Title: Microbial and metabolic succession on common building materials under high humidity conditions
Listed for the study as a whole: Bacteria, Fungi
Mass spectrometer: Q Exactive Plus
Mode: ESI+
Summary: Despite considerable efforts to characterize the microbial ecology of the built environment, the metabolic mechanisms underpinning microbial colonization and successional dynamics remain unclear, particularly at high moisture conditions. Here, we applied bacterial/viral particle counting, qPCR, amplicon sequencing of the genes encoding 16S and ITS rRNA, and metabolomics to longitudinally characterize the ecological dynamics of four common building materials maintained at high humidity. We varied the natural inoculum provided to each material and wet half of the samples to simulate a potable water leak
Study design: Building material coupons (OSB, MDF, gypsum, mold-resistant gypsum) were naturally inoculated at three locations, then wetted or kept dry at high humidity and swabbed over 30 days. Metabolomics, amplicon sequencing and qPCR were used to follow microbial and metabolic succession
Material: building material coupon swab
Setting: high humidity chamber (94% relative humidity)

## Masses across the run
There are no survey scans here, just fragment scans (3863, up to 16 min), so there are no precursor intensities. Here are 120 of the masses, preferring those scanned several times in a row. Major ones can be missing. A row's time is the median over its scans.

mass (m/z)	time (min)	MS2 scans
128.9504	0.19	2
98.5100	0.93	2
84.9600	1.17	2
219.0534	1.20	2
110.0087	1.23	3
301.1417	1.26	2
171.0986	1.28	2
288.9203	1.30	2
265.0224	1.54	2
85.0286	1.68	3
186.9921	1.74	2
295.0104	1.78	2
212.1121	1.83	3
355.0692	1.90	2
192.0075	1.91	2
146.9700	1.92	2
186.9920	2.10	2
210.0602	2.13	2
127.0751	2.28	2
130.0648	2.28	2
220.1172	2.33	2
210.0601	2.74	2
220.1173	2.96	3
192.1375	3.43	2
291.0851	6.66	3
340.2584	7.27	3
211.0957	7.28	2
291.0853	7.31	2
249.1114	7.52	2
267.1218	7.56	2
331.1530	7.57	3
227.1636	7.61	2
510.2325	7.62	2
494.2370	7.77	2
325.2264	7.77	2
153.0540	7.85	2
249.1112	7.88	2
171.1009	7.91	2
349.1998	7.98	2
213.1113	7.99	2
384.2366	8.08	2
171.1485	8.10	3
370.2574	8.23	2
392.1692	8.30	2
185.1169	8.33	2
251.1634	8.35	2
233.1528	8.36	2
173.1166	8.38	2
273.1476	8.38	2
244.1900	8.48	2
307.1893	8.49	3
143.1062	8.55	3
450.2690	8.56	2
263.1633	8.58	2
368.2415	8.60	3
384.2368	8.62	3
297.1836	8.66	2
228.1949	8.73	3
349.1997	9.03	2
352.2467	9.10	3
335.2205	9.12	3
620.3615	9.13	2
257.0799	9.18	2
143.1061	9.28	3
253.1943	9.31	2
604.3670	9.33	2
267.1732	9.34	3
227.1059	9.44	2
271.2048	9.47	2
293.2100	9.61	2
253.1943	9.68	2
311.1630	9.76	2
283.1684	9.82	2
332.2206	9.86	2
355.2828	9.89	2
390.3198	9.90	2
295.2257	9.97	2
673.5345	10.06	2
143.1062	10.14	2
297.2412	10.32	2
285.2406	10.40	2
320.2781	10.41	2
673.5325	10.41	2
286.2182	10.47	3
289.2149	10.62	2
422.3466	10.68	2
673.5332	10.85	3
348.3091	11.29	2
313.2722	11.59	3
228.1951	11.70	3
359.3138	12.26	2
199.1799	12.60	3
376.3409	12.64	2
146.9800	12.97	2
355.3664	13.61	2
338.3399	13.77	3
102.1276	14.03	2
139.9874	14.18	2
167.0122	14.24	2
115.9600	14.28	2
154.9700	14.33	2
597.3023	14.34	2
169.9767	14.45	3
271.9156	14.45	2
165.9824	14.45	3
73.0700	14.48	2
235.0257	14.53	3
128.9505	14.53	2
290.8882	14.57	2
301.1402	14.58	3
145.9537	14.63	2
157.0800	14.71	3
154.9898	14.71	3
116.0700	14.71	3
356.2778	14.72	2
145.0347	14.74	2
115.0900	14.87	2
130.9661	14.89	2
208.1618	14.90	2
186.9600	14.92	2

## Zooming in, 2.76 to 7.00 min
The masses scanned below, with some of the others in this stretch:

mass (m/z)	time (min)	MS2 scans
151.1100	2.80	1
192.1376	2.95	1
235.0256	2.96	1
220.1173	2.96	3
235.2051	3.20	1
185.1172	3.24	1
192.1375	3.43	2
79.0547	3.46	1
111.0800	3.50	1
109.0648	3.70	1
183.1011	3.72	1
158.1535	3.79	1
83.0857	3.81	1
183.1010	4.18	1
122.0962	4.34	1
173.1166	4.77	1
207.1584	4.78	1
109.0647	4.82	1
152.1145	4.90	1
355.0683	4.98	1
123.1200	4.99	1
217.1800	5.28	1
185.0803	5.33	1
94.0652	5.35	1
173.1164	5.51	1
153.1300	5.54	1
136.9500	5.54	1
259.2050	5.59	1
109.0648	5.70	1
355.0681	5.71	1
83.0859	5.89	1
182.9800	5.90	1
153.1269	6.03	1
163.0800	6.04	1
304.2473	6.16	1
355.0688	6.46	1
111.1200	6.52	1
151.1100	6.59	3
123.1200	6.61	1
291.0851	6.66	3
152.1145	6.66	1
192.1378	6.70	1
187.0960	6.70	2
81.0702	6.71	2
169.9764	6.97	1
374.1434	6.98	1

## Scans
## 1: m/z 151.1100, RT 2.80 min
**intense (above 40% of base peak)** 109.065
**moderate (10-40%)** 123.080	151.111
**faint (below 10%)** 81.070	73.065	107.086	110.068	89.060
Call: The ion is C10H15O+. Estimated probability 0.92.
Fragment ions:
m/z 73.065 C4H9O+ (C6H6 lost)
m/z 81.070 C6H9+ (C4H6O lost)
m/z 107.086 C8H11+ (C2H4O lost)
m/z 109.065 C7H9O+ (C3H6 lost)
m/z 123.080 C8H11O+ (C2H4 lost)
m/z 151.111 C10H15O+ (precursor)

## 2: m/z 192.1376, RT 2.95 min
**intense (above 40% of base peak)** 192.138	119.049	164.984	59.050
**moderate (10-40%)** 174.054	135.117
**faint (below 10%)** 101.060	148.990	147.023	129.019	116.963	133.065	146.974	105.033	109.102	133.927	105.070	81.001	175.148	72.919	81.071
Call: The ion is C12H18NO+. Estimated probability 0.98. Likely class: Benzene and substituted derivatives.
Fragment ions:
m/z 59.050 C3H7O+
m/z 81.071 C6H9+
m/z 105.033 C7H5O+ (C5H13N lost)
m/z 105.070 C8H9+ (C4H9NO lost)
m/z 109.102 C8H13+ (C4H5NO lost)
m/z 119.049 C8H7O+ (C4H11N lost)
m/z 133.065 C9H9O+ (C3H9N lost)
m/z 135.117 C10H15+ (C2H3NO lost)
m/z 192.138 C12H18NO+ (precursor)

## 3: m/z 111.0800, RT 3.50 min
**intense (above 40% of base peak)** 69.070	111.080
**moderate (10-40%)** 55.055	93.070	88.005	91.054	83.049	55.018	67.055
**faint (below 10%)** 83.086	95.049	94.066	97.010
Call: The ion is C7H11O+. Estimated probability 0.99.
Fragment ions:
m/z 55.018 C3H3O+ (C4H8 lost)
m/z 55.055 C4H7+ (C3H4O lost)
m/z 67.055 C5H7+ (C2H4O lost)
m/z 69.070 C5H9+ (C2H2O lost)
m/z 83.049 C5H7O+ (C2H4 lost)
m/z 83.086 C6H11+ (CO lost)
m/z 93.070 C7H9+ (H2O lost)
m/z 95.049 C6H7O+ (CH4 lost)
m/z 111.080 C7H11O+ (precursor)

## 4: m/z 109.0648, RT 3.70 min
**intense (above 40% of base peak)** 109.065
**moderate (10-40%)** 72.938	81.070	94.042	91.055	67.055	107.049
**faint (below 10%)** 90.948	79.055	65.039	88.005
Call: Ion C7H9O+, likely [M+H]+ of C7H8O; structure open. Estimated probability 0.99.
Fragment ions:
m/z 65.039 C5H5+ (C2H4O lost)
m/z 67.055 C5H7+ (C2H2O lost)
m/z 79.055 C6H7+ (CH2O lost)
m/z 81.070 C6H9+ (CO lost)
m/z 91.055 C7H7+ (H2O lost)
m/z 94.042 C6H6O+•
m/z 109.065 C7H9O+ (precursor)

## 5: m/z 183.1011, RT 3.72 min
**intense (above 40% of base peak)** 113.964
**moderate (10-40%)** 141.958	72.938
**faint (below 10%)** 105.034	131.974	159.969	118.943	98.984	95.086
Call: Likely inorganic or metal-containing ion. Estimated probability 0.80.

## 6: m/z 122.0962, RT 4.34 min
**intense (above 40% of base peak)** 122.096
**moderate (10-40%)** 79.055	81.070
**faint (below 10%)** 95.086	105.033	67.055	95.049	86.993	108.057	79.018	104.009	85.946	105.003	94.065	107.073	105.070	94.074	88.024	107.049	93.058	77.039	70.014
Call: The ion is C8H12N+. Estimated probability 0.93.
Fragment ions:
m/z 67.055 C5H7+ (C3H5N lost)
m/z 77.039 C6H5+ (C2H7N lost)
m/z 79.055 C6H7+ (C2H5N lost)
m/z 81.070 C6H9+ (C2H3N lost)
m/z 94.065 C6H8N+ (C2H4 lost)
m/z 95.086 C7H11+ (HCN lost)
m/z 105.070 C8H9+ (NH3 lost)
m/z 122.096 C8H12N+ (precursor)

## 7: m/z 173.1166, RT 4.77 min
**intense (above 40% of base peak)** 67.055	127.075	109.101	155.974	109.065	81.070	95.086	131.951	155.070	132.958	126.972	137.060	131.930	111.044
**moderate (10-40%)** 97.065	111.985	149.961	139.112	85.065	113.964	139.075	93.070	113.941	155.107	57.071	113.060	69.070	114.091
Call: Ion C9H17O3+, likely [M+H]+ of C9H16O3; structure open. Estimated probability 0.99.
Fragment ions:
m/z 57.071 C4H9+
m/z 67.055 C5H7+
m/z 69.070 C5H9+
m/z 81.070 C6H9+ (C3H8O3 lost)
m/z 85.065 C5H9O+ (C4H8O2 lost)
m/z 93.070 C7H9+
m/z 95.086 C7H11+ (C2H6O3 lost)
m/z 97.065 C6H9O+ (C3H8O2 lost)
m/z 109.065 C7H9O+
m/z 109.101 C8H13+ (CH2O2 + H2O lost)
m/z 111.044 C6H7O2+
m/z 113.060 C6H9O2+ (C3H8O lost)
m/z 127.075 C7H11O2+ (C2H6O lost)
m/z 139.075 C8H11O2+
m/z 155.107 C9H15O2+ (H2O lost)

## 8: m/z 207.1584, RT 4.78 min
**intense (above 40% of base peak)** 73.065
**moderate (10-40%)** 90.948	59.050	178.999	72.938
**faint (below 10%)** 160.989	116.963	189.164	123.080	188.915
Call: Ion C10H23O4+, likely [M+H]+ of C10H22O4; structure open. Estimated probability 0.96.
Candidates for C10H22O4 [M+H]+, with the chance of each:
COCC(C)OCC(C)OCC(C)O: 0.42
2-[2-(2-methoxypropoxy)propoxy]propan-1-ol, COC(C)COC(C)COC(C)CO: 0.08
1-[2-(2-methoxypropoxy)propoxy]propan-2-ol, COC(C)COC(C)COCC(C)O: 0.04
1-[2-(1-methoxypropan-2-yloxy)propoxy]propan-2-ol, COCC(C)OC(C)COCC(C)O: 0.03
1-[1-(2-methoxypropoxy)propan-2-yloxy]propan-2-ol, COC(C)COCC(C)OCC(C)O: 0.03
not listed: 0.40
Fragment ions:
m/z 59.050 C3H7O+
m/z 73.065 C4H9O+
m/z 123.080 C8H11O+

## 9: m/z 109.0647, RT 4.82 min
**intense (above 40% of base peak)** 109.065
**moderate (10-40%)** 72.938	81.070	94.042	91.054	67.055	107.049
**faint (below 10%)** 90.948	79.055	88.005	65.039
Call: The ion is C7H9O+. Estimated probability 1.00.
Fragment ions:
m/z 65.039 C5H5+ (C2H4O lost)
m/z 67.055 C5H7+ (C2H2O lost)
m/z 79.055 C6H7+ (CH2O lost)
m/z 81.070 C6H9+ (CO lost)
m/z 91.054 C7H7+ (H2O lost)
m/z 94.042 C6H6O+•
m/z 109.065 C7H9O+ (precursor)

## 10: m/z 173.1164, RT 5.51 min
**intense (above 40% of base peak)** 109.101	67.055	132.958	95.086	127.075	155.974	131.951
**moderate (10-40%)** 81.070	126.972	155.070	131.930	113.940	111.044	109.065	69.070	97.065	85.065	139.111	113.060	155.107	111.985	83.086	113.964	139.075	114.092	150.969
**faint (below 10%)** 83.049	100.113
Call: Ion C9H17O3+, likely [M+H]+ of C9H16O3; structure open. Estimated probability 0.99.
Fragment ions:
m/z 67.055 C5H7+
m/z 69.070 C5H9+
m/z 81.070 C6H9+ (C3H8O3 lost)
m/z 83.049 C5H7O+ (C4H10O2 lost)
m/z 83.086 C6H11+ (C3H6O3 lost)
m/z 85.065 C5H9O+ (C4H8O2 lost)
m/z 95.086 C7H11+ (C2H6O3 lost)
m/z 97.065 C6H9O+ (C3H8O2 lost)
m/z 109.065 C7H9O+
m/z 109.101 C8H13+ (CH2O2 + H2O lost)
m/z 111.044 C6H7O2+
m/z 113.060 C6H9O2+ (C3H8O lost)
m/z 127.075 C7H11O2+ (C2H6O lost)
m/z 139.075 C8H11O2+
m/z 155.107 C9H15O2+ (H2O lost)

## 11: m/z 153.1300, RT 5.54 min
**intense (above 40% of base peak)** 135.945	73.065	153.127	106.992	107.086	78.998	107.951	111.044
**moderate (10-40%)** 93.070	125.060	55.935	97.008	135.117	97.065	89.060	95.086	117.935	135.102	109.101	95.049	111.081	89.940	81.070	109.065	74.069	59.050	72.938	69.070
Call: Low-mass fragments fit 69.070 C5H9+, 59.050 C3H7O+.

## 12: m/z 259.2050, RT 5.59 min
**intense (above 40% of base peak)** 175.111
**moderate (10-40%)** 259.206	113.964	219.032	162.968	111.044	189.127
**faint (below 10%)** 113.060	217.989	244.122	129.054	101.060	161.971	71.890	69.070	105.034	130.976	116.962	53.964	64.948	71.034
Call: The ion is C18H27O+. This scan alone may not settle the call. Estimated probability 0.96.
Fragment ions:
m/z 69.070 C5H9+
m/z 105.034 C7H5O+
m/z 175.111 C12H15O+ (C6H12 lost)
m/z 189.127 C13H17O+ (C5H10 lost)
m/z 259.206 C18H27O+ (precursor)

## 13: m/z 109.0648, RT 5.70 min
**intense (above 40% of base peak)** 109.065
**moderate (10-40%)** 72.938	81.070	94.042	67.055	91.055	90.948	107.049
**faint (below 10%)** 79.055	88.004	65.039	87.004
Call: The ion is C7H9O+. Estimated probability 1.00.
Fragment ions:
m/z 65.039 C5H5+ (C2H4O lost)
m/z 67.055 C5H7+ (C2H2O lost)
m/z 79.055 C6H7+ (CH2O lost)
m/z 81.070 C6H9+ (CO lost)
m/z 91.055 C7H7+ (H2O lost)
m/z 94.042 C6H6O+•
m/z 109.065 C7H9O+ (precursor)

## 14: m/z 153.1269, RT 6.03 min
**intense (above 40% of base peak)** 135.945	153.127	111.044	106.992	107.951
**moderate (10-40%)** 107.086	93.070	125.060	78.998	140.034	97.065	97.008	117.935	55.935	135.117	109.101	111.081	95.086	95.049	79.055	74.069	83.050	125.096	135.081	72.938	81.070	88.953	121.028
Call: Ion C10H17O+, likely [M+H]+ of C10H16O; structure open. Some main peaks are unassigned, so the spectrum may be mixed.

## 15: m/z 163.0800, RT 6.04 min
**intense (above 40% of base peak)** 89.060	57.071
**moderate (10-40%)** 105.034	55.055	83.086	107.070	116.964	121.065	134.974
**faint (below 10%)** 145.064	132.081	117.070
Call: Low-mass fragments fit 89.060 C4H9O2+, 83.086 C6H11+, 57.071 C4H9+, 55.055 C4H7+.

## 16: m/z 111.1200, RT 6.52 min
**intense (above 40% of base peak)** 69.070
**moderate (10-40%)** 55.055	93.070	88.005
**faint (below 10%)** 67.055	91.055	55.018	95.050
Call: No confident match or formula.

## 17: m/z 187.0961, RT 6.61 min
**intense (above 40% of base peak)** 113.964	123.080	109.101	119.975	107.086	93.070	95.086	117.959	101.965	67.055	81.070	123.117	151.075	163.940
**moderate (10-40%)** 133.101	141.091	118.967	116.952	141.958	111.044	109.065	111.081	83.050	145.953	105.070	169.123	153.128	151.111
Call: Ion C9H15O4+, likely [M+H]+ of C9H14O4; structure open. Estimated probability 0.90.
Fragment ions:
m/z 67.055 C5H7+
m/z 81.070 C6H9+
m/z 83.050 C5H7O+
m/z 93.070 C7H9+ (C2H6O4 lost)
m/z 95.086 C7H11+ (C2H4O4 lost)
m/z 105.070 C8H9+
m/z 107.086 C8H11+ (CH4O4 lost)
m/z 109.065 C7H9O+ (C2H6O3 lost)
m/z 109.101 C8H13+ (CH2O4 lost)
m/z 111.044 C6H7O2+ (C3H8O2 lost)
m/z 111.081 C7H11O+ (C2H4O3 lost)
m/z 123.080 C8H11O+ (CH2O2 + H2O lost)
m/z 141.091 C8H13O2+ (CH2O2 lost)
m/z 151.075 C9H11O2+ (2 H2O lost)

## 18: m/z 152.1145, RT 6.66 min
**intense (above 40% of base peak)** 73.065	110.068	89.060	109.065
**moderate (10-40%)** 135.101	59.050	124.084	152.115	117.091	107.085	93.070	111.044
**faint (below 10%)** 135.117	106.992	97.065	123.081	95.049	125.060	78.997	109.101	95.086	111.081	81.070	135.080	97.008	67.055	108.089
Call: The ion is C10H15O+. The selected precursor is its M+1 isotope peak.

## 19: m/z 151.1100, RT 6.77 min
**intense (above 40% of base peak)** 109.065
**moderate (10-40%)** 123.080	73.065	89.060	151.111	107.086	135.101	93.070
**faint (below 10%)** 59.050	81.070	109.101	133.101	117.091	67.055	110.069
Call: Ion C10H15O+, likely [M+H]+ of C10H14O; structure open. Estimated probability 0.79.
Candidates for C10H14O [M+H]+, with the chance of each:
2-Methyl-5-(prop-1-en-2-yl)cyclohex-3-enone, C=C(C)C1C=CC(C)C(=O)C1: 0.43
1s-(-)-Verbenone, CC1=CC(=O)C2CC1C2(C)C: 0.09
Carvone, C=C(C)C1CC=C(C)C(=O)C1: 0.04
not listed: 0.44
Fragment ions:
m/z 59.050 C3H7O+ (C7H8 lost)
m/z 67.055 C5H7+ (C5H8O lost)
m/z 73.065 C4H9O+ (C6H6 lost)
m/z 81.070 C6H9+ (C4H6O lost)
m/z 93.070 C7H9+ (C3H6O lost)
m/z 107.086 C8H11+ (C2H4O lost)
m/z 109.065 C7H9O+ (C3H6 lost)
m/z 109.101 C8H13+ (C2H2O lost)
m/z 123.080 C8H11O+ (C2H4 lost)
m/z 133.101 C10H13+ (H2O lost)
m/z 151.111 C10H15O+ (precursor)

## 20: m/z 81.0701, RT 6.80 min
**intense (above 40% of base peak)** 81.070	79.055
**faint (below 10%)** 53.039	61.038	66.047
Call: The ion is C6H9+. This scan alone may not settle the call.

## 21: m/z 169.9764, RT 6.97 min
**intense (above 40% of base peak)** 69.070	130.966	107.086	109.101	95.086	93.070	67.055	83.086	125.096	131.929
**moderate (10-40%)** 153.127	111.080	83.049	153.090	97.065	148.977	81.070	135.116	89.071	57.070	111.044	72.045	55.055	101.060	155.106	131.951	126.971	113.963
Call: Losses from the precursor: HNCO to 126.971.

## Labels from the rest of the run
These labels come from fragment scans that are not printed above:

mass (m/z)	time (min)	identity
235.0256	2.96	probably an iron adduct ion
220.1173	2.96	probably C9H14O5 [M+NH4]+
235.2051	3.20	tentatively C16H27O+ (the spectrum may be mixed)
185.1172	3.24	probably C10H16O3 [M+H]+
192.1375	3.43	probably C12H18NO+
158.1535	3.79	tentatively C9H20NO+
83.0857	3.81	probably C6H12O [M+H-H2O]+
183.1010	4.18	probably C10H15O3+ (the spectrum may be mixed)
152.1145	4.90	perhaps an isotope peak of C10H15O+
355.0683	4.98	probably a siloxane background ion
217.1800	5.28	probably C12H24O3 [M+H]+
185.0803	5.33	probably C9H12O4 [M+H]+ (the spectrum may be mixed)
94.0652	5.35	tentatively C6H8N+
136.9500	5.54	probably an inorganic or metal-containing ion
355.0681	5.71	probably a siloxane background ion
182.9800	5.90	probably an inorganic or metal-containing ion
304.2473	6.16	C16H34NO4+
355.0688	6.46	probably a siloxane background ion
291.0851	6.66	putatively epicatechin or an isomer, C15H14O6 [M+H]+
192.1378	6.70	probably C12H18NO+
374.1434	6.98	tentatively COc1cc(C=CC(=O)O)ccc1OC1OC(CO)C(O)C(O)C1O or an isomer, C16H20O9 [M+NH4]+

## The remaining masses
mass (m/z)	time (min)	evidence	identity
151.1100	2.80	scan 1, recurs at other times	C10H15O+ (perhaps background, or a peak's tail)
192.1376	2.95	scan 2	C12H18NO+
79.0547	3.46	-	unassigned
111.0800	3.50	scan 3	C7H11O+
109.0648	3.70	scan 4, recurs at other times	probably C7H8O [M+H]+ (perhaps background, or a peak's tail)
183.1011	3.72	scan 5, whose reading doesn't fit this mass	unassigned
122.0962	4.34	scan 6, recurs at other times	C8H12N+ (perhaps background, or a peak's tail)
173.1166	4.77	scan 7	probably C9H16O3 [M+H]+
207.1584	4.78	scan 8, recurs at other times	probably C10H22O4 [M+H]+ (perhaps background, or a peak's tail)
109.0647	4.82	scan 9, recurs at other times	C7H9O+ (perhaps background, or a peak's tail)
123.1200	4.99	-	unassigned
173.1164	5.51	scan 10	probably C9H16O3 [M+H]+
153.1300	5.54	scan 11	unassigned
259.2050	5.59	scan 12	probably C18H27O+
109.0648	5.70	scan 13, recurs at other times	C7H9O+ (perhaps background, or a peak's tail)
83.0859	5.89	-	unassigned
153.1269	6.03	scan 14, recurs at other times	probably C10H16O [M+H]+ (the spectrum may be mixed) (perhaps background, or a peak's tail)
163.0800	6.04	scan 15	unassigned
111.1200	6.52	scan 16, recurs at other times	unassigned (perhaps background, or a peak's tail)
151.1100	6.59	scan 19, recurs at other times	probably C10H14O [M+H]+ (perhaps background, or a peak's tail)
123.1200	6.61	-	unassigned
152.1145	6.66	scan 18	perhaps an isotope peak of C10H15O+
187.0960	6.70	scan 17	probably C9H14O4 [M+H]+
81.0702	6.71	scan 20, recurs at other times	probably C6H9+ (perhaps background, or a peak's tail)
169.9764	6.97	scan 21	unassigned